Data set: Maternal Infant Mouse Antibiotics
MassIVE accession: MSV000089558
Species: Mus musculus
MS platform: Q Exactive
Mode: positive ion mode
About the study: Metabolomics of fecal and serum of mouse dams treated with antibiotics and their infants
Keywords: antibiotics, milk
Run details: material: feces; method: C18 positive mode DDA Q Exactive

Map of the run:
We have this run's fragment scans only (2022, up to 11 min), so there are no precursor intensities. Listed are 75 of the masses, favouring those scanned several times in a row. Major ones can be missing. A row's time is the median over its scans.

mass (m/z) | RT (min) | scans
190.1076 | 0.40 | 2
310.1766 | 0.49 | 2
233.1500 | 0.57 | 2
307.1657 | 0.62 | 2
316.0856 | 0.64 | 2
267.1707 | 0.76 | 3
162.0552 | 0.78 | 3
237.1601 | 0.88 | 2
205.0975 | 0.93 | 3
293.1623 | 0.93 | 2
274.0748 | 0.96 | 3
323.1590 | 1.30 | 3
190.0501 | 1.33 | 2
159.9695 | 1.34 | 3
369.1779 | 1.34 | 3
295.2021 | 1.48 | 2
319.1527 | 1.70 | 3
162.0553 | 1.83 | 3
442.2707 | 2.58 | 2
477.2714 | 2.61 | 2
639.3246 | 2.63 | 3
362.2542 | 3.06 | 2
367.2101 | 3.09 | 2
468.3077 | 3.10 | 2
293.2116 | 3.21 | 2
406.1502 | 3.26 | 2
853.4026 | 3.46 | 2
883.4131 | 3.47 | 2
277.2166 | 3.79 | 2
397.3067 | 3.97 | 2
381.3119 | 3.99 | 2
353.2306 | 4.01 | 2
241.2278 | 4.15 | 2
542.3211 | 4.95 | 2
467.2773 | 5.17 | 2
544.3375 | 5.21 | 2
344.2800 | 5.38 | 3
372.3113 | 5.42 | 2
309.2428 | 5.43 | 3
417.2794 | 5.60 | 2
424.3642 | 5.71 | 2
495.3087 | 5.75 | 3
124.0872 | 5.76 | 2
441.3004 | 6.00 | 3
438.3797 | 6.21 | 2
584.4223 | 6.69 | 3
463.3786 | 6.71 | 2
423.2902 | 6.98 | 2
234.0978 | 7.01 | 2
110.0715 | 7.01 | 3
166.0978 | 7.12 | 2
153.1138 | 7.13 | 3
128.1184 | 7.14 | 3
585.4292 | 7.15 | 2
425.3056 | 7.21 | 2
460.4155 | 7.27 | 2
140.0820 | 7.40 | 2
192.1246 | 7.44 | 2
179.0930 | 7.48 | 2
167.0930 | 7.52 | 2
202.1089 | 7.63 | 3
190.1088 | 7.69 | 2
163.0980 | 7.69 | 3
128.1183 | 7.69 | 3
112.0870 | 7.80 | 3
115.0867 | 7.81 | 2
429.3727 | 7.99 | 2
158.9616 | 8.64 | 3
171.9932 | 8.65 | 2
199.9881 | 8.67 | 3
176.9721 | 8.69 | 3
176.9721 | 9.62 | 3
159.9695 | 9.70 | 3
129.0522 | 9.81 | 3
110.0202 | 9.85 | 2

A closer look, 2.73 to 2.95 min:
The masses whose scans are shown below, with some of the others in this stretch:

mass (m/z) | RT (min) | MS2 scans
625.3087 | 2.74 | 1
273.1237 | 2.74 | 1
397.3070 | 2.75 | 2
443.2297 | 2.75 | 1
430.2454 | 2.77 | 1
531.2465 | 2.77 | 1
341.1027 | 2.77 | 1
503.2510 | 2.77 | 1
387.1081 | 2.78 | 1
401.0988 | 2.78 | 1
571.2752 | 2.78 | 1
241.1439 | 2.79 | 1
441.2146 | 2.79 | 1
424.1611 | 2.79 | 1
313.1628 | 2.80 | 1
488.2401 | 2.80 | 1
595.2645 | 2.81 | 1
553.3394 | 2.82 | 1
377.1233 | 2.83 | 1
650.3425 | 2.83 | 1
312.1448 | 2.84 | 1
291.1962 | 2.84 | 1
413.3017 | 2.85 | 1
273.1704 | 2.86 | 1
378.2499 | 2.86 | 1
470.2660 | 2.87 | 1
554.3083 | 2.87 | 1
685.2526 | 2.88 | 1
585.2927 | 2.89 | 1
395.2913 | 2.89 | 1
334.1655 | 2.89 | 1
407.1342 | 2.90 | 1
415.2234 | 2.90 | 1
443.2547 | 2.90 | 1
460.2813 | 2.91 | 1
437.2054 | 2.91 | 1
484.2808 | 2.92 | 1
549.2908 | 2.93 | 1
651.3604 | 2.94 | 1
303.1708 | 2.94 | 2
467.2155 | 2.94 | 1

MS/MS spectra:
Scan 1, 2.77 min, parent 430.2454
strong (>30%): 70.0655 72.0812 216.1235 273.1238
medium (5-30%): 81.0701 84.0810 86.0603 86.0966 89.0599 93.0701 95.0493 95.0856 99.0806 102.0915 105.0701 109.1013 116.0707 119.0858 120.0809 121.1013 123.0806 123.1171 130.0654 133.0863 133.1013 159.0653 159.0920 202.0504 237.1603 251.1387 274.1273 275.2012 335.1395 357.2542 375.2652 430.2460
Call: [M+H]+ of C21H35NO8; best candidate, uncertain: COC(=O)CCC(=O)OCCN1C(C)(C)CC(OC(=O)CCC(=O)OC)CC1(C)C. A better scan would help confirm this. Confidence 0.54.
Annotated peaks:
- 430.2460 precursor
- 275.2012 C18H27O2+ (loss of C3H9NO6)
- 216.1235 C10H18NO4+
- 202.0504 C11H8NO3+
- 159.0653 C7H11O4+
- 133.1013 C10H13+
- 133.0863 C6H13O3+
- 130.0654 C9H8N+
- 123.1171 C9H15+
- 123.0806 C8H11O+
- 120.0809 C8H10N+
- 119.0858 C9H11+
- 116.0707 C5H10NO2+
- 109.1013 C8H13+
- 105.0701 C8H9+
- 102.0915 C5H12NO+
- 99.0806 C6H11O+
- 95.0856 C7H11+
- 95.0493 C6H7O+
- 93.0701 C7H9+
- 89.0599 C4H9O2+
- 86.0966 C5H12N+
- 86.0603 C4H8NO+
- 84.0810 C5H10N+
- 81.0701 C6H9+
- 72.0812 C4H10N+
- 70.0655 C4H8N+
Structure candidates for C21H35NO8 [M+H]+, most likely first:
- COC(=O)CCC(=O)OCCN1C(C)(C)CC(OC(=O)CCC(=O)OC)CC1(C)C (0.54)
- other (0.46)

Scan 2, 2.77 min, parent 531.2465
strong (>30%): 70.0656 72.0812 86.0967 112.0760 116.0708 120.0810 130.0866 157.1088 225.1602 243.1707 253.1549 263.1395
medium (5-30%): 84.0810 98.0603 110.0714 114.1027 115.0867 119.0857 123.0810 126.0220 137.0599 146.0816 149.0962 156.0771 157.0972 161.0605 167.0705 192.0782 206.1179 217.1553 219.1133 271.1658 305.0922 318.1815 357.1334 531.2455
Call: Small ions: 157.1088 C6H13N4O+, 157.0972 C7H13N2O2+, 156.0771 C6H10N3O2+, 149.0962 C10H13O+, 146.0816 C6H12NO3+, 137.0599 C8H9O2+, 130.0866 C6H12NO2+, 123.0810 C8H11O+, 120.0810 C8H10N+, 119.0857 C9H11+, 116.0708 C5H10NO2+, 115.0867 C5H11N2O+, 114.1027 C5H12N3+, 112.0760 C6H10NO+, 110.0714 C5H8N3+, 98.0603 C5H8NO+, 86.0967 C5H12N+, 84.0810 C5H10N+, 72.0812 C4H10N+, 70.0656 C4H8N+.

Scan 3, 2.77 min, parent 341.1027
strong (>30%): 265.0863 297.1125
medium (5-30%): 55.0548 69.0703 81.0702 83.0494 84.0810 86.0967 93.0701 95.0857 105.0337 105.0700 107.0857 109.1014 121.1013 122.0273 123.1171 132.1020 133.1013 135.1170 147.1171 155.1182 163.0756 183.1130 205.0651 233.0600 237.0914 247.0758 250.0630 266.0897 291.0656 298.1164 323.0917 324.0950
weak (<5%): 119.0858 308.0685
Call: Precursor ion composition C19H17O6+; no structure assigned.
Annotated peaks:
- 323.0917 C19H15O5+ (loss of H2O)
- 297.1125 C18H17O4+ (loss of CO2)
- 291.0656 C18H11O4+
- 265.0863 C17H13O3+ (loss of C2H4O3)
- 247.0758 C17H11O2+ (loss of C2H6O4)
- 237.0914 C16H13O2+ (loss of C3H4O4)
- 233.0600 C16H9O2+ (loss of C3H8O4)
- 205.0651 C15H9O+ (loss of C4H8O5)
- 163.0756 C10H11O2+ (loss of C9H6O4)
- 119.0858 C9H11+
- 107.0857 C8H11+
- 105.0700 C8H9+
- 105.0337 C7H5O+
- 95.0857 C7H11+
- 93.0701 C7H9+
- 83.0494 C5H7O+
- 81.0702 C6H9+
- 69.0703 C5H9+
- 55.0548 C4H7+

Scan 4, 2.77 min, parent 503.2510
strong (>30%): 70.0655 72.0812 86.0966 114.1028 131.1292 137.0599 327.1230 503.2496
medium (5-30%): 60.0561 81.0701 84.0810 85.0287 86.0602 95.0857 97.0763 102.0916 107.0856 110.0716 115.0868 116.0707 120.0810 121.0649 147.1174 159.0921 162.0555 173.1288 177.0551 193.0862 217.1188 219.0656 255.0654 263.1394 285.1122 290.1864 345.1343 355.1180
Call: Likely formula C25H34N4O7 ([M+H]+, ion C25H35N4O7+). Confidence 0.91.
Annotated peaks:
- 503.2496 precursor
- 355.1180 C20H19O6+ (loss of C5H16N4O)
- 345.1343 C19H21O6+ (loss of C6H14N4O)
- 327.1230 C19H19O5+ (loss of C6H16N4O2)
- 290.1864 C16H24N3O2+
- 285.1122 C17H17O4+
- 263.1394 C14H19N2O3+
- 255.0654 C15H11O4+
- 219.0656 C12H11O4+
- 217.1188 C9H17N2O4+
- 193.0862 C11H13O3+
- 177.0551 C10H9O3+
- 173.1288 C8H17N2O2+
- 162.0555 C9H8NO2+
- 159.0921 C10H11N2+
- 147.1174 C11H15+
- 137.0599 C8H9O2+
- 131.1292 C5H15N4+
- 121.0649 C8H9O+
- 120.0810 C8H10N+
- 116.0707 C5H10NO2+
- 115.0868 C5H11N2O+
- 114.1028 C5H12N3+
- 110.0716 C5H8N3+
- 107.0856 C8H11+
- 102.0916 C5H12NO+
- 97.0763 C5H9N2+
- 95.0857 C7H11+
- 86.0966 C5H12N+
- 86.0602 C4H8NO+
- 85.0287 C4H5O2+
- 84.0810 C5H10N+
- 81.0701 C6H9+
- 72.0812 C4H10N+
- 70.0655 C4H8N+

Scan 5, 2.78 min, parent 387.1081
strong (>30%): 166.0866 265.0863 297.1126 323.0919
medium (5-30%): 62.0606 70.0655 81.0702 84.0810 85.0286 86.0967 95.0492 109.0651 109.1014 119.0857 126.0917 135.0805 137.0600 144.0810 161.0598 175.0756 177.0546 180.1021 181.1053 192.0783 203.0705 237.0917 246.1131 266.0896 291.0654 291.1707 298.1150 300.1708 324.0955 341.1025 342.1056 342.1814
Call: Precursor loses CH2O2 to 341.1025, CH2O2 + H2O to 323.0919. Small ions: 166.0866 C9H12NO2+, 144.0810 C10H10N+, 137.0600 C8H9O2+, 135.0805 C9H11O+, 126.0917 C7H12NO+, 119.0857 C9H11+, 109.1014 C8H13+, 109.0651 C7H9O+, 95.0492 C6H7O+, 86.0967 C5H12N+, 85.0286 C4H5O2+, 84.0810 C5H10N+, 81.0702 C6H9+, 70.0655 C4H8N+, 62.0606 C2H8NO+.

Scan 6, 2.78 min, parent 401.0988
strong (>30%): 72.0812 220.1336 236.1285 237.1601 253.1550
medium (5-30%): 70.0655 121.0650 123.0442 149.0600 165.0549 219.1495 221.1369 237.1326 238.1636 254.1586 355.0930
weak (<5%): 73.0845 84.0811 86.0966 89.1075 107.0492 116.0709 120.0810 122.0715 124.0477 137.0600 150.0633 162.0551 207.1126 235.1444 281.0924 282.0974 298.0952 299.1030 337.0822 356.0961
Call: Small ions: 123.0442 C7H7O2+, 121.0650 C8H9O+, 72.0812 C4H10N+, 70.0655 C4H8N+.

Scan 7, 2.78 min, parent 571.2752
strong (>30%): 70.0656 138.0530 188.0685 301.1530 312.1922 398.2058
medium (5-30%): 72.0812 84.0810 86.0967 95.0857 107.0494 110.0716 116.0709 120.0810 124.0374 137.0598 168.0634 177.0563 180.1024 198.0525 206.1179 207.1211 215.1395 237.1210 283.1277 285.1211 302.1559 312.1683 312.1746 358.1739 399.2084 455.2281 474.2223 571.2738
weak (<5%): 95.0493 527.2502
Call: Likely formula C27H40N4O8 ([M+Na]+, ion C27H40N4NaO8+). Confidence 0.89. Class: Carboxylic acids and derivatives. Another ion of the same compound would help confirm this.
Annotated peaks:
- 571.2738 precursor
- 474.2223 C22H33N3NaO7+ (loss of C5H7NO)
- 455.2281 C22H32N4NaO5+ (loss of C5H8O3)
- 398.2058 C20H29N3NaO4+ (loss of C7H11NO4)
- 358.1739 C17H25N3NaO4+
- 312.1922 C15H26N3O4+
- 312.1746 C23H22N+
- 312.1683 C16H23N3NaO2+
- 301.1530 C15H22N2NaO3+
- 285.1211 C14H18N2NaO3+
- 283.1277 C11H20N2NaO5+
- 237.1210 C10H18N2NaO3+
- 215.1395 C10H19N2O3+
- 206.1179 C12H16NO2+
- 198.0525 C10H9NNaO2+
- 188.0685 C9H11NNaO2+
- 180.1024 C10H14NO2+
- 168.0634 C6H11NNaO3+
- 138.0530 C5H9NNaO2+
- 137.0598 C8H9O2+
- 124.0374 C4H7NNaO2+
- 120.0810 C8H10N+
- 116.0709 C5H10NO2+
- 110.0716 C5H8N3+
- 107.0494 C7H7O+
- 95.0857 C7H11+
- 95.0493 C6H7O+
- 86.0967 C5H12N+
- 84.0810 C5H10N+
- 72.0812 C4H10N+
- 70.0656 C4H8N+

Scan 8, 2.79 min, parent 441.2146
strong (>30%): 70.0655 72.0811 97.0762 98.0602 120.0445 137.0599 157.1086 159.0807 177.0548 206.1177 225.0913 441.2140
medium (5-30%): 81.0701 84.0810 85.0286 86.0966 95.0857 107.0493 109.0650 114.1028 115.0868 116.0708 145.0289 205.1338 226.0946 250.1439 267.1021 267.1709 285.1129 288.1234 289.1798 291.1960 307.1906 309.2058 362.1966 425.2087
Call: Best ion formula, uncertain: C23H29N4O5+. A better scan would help confirm this. Confidence 0.70.
Annotated peaks:
- 441.2140 precursor
- 289.1798 C18H25O3+ (loss of C5H4N4O2)
- 288.1234 C16H18NO4+ (loss of C7H11N3O)
- 285.1129 C17H17O4+ (loss of C6H12N4O)
- 267.1709 C14H23N2O3+ (loss of C9H6N2O2)
- 267.1021 C17H15O3+ (loss of C6H14N4O2)
- 250.1439 C14H20NO3+ (loss of C9H9N3O2)
- 225.0913 C15H13O2+
- 206.1177 C12H16NO2+
- 205.1338 C12H17N2O+
- 177.0548 C10H9O3+
- 159.0807 C11H11O+
- 157.1086 C6H13N4O+
- 145.0289 C9H5O2+
- 137.0599 C8H9O2+
- 120.0445 C7H6NO+
- 116.0708 C5H10NO2+
- 115.0868 C5H11N2O+
- 114.1028 C5H12N3+
- 109.0650 C7H9O+
- 107.0493 C7H7O+
- 98.0602 C5H8NO+
- 97.0762 C5H9N2+
- 95.0857 C7H11+
- 86.0966 C5H12N+
- 85.0286 C4H5O2+
- 84.0810 C5H10N+
- 81.0701 C6H9+
- 72.0811 C4H10N+
- 70.0655 C4H8N+

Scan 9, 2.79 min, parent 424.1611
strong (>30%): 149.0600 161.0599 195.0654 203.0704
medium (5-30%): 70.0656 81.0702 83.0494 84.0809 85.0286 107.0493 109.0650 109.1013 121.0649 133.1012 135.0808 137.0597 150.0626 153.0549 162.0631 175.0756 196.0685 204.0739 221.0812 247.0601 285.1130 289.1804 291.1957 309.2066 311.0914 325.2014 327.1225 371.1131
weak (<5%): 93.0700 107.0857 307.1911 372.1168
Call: Likely formula C20H22O9 ([M+NH4]+, ion C20H26NO9+). Confidence 0.94.
Annotated peaks:
- 371.1131 C20H19O7+ (loss of 2 H2O + NH3)
- 327.1225 C19H19O5+
- 311.0914 C18H15O5+
- 289.1804 C18H25O3+ (loss of C2HNO6)
- 285.1130 C17H17O4+ (loss of C3H9NO5)
- 247.0601 C13H11O5+ (loss of C7H15NO4)
- 221.0812 C12H13O4+
- 203.0704 C12H11O3+
- 195.0654 C10H11O4+
- 175.0756 C11H11O2+
- 161.0599 C10H9O2+
- 153.0549 C8H9O3+
- 149.0600 C9H9O2+
- 137.0597 C8H9O2+
- 135.0808 C9H11O+
- 133.1012 C10H13+
- 121.0649 C8H9O+
- 109.1013 C8H13+
- 109.0650 C7H9O+
- 107.0493 C7H7O+
- 93.0700 C7H9+
- 85.0286 C4H5O2+
- 83.0494 C5H7O+
- 81.0702 C6H9+
Structure candidates for C20H22O9 [M+NH4]+, most likely first:
- COc1cc(C(O)C(Oc2ccc(CCC(=O)O)cc2OC)C(=O)O)ccc1O (in silico) (0.15)
- COC(=O)C(c1ccc(O)c(OC)c1)C(CO)Oc1ccc(C(=O)O)cc1OC (0.03)
- other (0.82)

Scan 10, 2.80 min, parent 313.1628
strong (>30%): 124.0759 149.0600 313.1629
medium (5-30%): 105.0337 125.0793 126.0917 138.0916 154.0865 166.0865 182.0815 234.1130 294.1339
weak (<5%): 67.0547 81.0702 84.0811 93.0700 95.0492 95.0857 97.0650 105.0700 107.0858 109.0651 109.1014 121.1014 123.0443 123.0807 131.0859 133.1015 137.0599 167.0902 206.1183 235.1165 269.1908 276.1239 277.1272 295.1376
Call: Best ion formula, uncertain: C14H26NaO6+. Another ion of the same compound would help confirm this. Confidence 0.80.
Annotated peaks:
- 313.1629 precursor
- 149.0600 C9H9O2+
- 105.0337 C7H5O+
- 81.0702 C6H9+

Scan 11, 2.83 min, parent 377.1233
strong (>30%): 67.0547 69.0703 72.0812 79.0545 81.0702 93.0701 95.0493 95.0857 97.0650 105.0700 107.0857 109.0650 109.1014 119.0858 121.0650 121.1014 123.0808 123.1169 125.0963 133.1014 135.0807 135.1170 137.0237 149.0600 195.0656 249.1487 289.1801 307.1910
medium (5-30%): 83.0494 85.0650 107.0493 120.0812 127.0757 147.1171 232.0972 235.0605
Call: Small ions: 147.1171 C11H15+, 135.1170 C10H15+, 135.0807 C9H11O+, 133.1014 C10H13+, 127.0757 C7H11O2+, 125.0963 C8H13O+, 123.1169 C9H15+, 123.0808 C8H11O+, 121.0650 C8H9O+, 120.0812 C8H10N+, 119.0858 C9H11+, 109.1014 C8H13+, 109.0650 C7H9O+, 107.0857 C8H11+, 107.0493 C7H7O+, 105.0700 C8H9+, 97.0650 C6H9O+, 95.0857 C7H11+, 95.0493 C6H7O+, 93.0701 C7H9+, 85.0650 C5H9O+, 83.0494 C5H7O+, 81.0702 C6H9+, 79.0545 C6H7+, 72.0812 C4H10N+, 69.0703 C5H9+, 67.0547 C5H7+.

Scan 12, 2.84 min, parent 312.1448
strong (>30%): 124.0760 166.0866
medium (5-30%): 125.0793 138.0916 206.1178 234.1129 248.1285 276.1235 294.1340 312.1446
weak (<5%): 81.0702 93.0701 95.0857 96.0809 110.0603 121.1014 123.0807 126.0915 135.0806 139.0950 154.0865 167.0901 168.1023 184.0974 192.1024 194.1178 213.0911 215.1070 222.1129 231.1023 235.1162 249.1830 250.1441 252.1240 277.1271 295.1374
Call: The ion is C15H22NO6+. Confidence 0.99.
Annotated peaks:
- 312.1446 precursor
- 294.1340 C15H20NO5+ (loss of H2O)
- 276.1235 C15H18NO4+ (loss of 2 H2O)
- 248.1285 C14H18NO3+ (loss of CH2O2 + H2O)
- 234.1129 C13H16NO3+ (loss of C2H6O3)
- 206.1178 C12H16NO2+ (loss of C3H6O4)
- 166.0866 C9H12NO2+ (loss of C6H10O4)
- 138.0916 C8H12NO+ (loss of C7H10O5)
- 135.0806 C9H11O+ (loss of C6H11NO5)
- 124.0760 C7H10NO+ (loss of C8H12O5)
- 81.0702 C6H9+

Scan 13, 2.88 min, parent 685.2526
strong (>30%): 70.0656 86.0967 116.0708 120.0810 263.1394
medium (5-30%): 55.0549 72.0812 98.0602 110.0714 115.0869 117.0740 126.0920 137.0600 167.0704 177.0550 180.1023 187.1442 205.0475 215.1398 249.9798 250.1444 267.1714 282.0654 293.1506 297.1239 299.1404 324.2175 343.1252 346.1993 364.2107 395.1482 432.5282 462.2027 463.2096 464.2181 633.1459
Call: Small ions: 137.0600 C8H9O2+, 126.0920 C7H12NO+, 120.0810 C8H10N+, 116.0708 C5H10NO2+, 115.0869 C5H11N2O+, 110.0714 C5H8N3+, 98.0602 C5H8NO+, 86.0967 C5H12N+, 72.0812 C4H10N+, 70.0656 C4H8N+.

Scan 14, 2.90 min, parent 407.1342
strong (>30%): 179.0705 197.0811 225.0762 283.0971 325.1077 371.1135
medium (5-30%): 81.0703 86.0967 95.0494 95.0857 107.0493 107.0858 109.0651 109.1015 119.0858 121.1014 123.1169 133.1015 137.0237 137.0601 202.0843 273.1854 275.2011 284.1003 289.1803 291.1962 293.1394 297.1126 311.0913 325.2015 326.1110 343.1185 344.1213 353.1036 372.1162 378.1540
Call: Ion C20H23O9+; neutral C20H22O9, RDBE 10; structure open.
Annotated peaks:
- 371.1135 C20H19O7+ (loss of 2 H2O)
- 353.1036 C20H17O6+ (loss of 3 H2O)
- 343.1185 C19H19O6+ (loss of CH2O2 + H2O)
- 325.1077 C19H17O5+
- 311.0913 C18H15O5+
- 297.1126 C18H17O4+ (loss of C2H6O5)
- 293.1394 C16H21O5+ (loss of C4H2O4)
- 283.0971 C17H15O4+ (loss of C3H8O5)
- 225.0762 C11H13O5+ (loss of C9H10O4)
- 197.0811 C10H13O4+
- 179.0705 C10H11O3+
- 137.0601 C8H9O2+
- 137.0237 C7H5O3+
- 133.1015 C10H13+
- 123.1169 C9H15+
- 119.0858 C9H11+
- 109.1015 C8H13+
- 109.0651 C7H9O+
- 107.0858 C8H11+
- 107.0493 C7H7O+
- 95.0857 C7H11+
- 95.0494 C6H7O+
- 81.0703 C6H9+

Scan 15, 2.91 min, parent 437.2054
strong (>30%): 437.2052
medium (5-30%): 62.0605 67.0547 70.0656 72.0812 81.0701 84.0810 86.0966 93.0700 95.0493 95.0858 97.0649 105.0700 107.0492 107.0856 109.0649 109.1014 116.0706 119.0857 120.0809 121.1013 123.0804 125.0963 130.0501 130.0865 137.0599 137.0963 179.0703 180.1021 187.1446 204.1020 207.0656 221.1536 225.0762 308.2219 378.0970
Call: Likely formula C23H30N2O5 ([M+Na]+, ion C23H30N2NaO5+). Confidence 0.93. Class: Phenols. Another ion of the same compound would help confirm this.
Annotated peaks:
- 437.2052 precursor
- 225.0762 C11H13O5+
- 221.1536 C14H21O2+
- 207.0656 C11H11O4+
- 204.1020 C12H14NO2+
- 187.1446 C9H19N2O2+
- 180.1021 C10H14NO2+
- 179.0703 C10H11O3+
- 137.0963 C9H13O+
- 137.0599 C8H9O2+
- 130.0865 C6H12NO2+
- 130.0501 C5H8NO3+
- 125.0963 C8H13O+
- 123.0804 C8H11O+
- 120.0809 C8H10N+
- 119.0857 C9H11+
- 116.0706 C5H10NO2+
- 109.1014 C8H13+
- 109.0649 C7H9O+
- 107.0856 C8H11+
- 107.0492 C7H7O+
- 105.0700 C8H9+
- 97.0649 C6H9O+
- 95.0858 C7H11+
- 95.0493 C6H7O+
- 93.0700 C7H9+
- 86.0966 C5H12N+
- 84.0810 C5H10N+
- 81.0701 C6H9+
- 72.0812 C4H10N+
- 70.0656 C4H8N+
- 67.0547 C5H7+
- 62.0605 C2H8NO+

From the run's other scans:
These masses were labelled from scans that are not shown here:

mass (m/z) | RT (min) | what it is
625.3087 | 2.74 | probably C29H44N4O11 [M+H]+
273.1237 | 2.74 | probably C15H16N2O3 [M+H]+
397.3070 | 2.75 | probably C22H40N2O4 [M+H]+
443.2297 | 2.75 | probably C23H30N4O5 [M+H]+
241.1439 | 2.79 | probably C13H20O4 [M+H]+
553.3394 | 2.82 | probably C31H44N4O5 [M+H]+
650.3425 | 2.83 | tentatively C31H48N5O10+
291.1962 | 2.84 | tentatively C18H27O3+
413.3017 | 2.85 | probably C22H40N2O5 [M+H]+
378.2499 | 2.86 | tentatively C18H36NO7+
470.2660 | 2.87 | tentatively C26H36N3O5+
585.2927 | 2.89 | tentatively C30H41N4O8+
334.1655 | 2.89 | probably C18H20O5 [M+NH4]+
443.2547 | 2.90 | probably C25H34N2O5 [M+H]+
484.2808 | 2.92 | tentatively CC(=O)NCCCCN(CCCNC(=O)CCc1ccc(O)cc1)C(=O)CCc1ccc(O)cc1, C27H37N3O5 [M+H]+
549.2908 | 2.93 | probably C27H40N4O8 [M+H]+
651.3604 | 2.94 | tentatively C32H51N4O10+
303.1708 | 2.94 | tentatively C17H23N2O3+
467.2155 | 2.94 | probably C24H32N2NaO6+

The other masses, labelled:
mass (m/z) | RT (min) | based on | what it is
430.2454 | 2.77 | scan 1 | tentatively COC(=O)CCC(=O)OCCN1C(C)(C)CC(OC(=O)CCC(=O)OC)CC1(C)C, C21H35NO8 [M+H]+, usually a lab contaminant
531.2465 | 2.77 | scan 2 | no label
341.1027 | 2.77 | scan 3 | C19H17O6+
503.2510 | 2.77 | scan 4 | probably C25H34N4O7 [M+H]+
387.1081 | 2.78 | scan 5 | no label
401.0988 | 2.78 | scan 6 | no label
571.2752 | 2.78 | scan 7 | probably C27H40N4O8 [M+Na]+
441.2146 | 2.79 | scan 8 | tentatively C23H29N4O5+
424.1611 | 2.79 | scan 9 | probably C20H22O9 [M+NH4]+
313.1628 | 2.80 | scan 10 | tentatively C14H26NaO6+
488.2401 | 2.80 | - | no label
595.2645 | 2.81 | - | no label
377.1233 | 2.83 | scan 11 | no label
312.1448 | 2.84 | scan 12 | C15H22NO6+
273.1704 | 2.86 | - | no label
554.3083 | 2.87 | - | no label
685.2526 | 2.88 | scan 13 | no label
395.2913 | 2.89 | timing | probably [M+H-H2O]+ of the molecule that gives 413.3017 (C22H40N2O5)
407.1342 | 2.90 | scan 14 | C20H23O9+
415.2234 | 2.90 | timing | probably [M+H]+ of the molecule that gives 437.2054 (C23H30N2O5)
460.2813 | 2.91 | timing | probably [M+NH4]+ of the molecule that gives 443.2547 (C25H34N2O5)
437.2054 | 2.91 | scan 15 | probably C23H30N2O5 [M+Na]+

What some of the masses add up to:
- At 2.85 min, 2 masses probably come from one molecule, C22H40N2O5: 413.3017 [M+H]+ and 395.2913 [M+H-H2O]+.
- At 2.90 min, 2 masses probably come from one molecule, C25H34N2O5: 443.2547 [M+H]+ and 460.2813 [M+NH4]+.
- At 2.91 min, 2 masses probably come from one molecule, C23H30N2O5: 437.2054 [M+Na]+ and 415.2234 [M+H]+.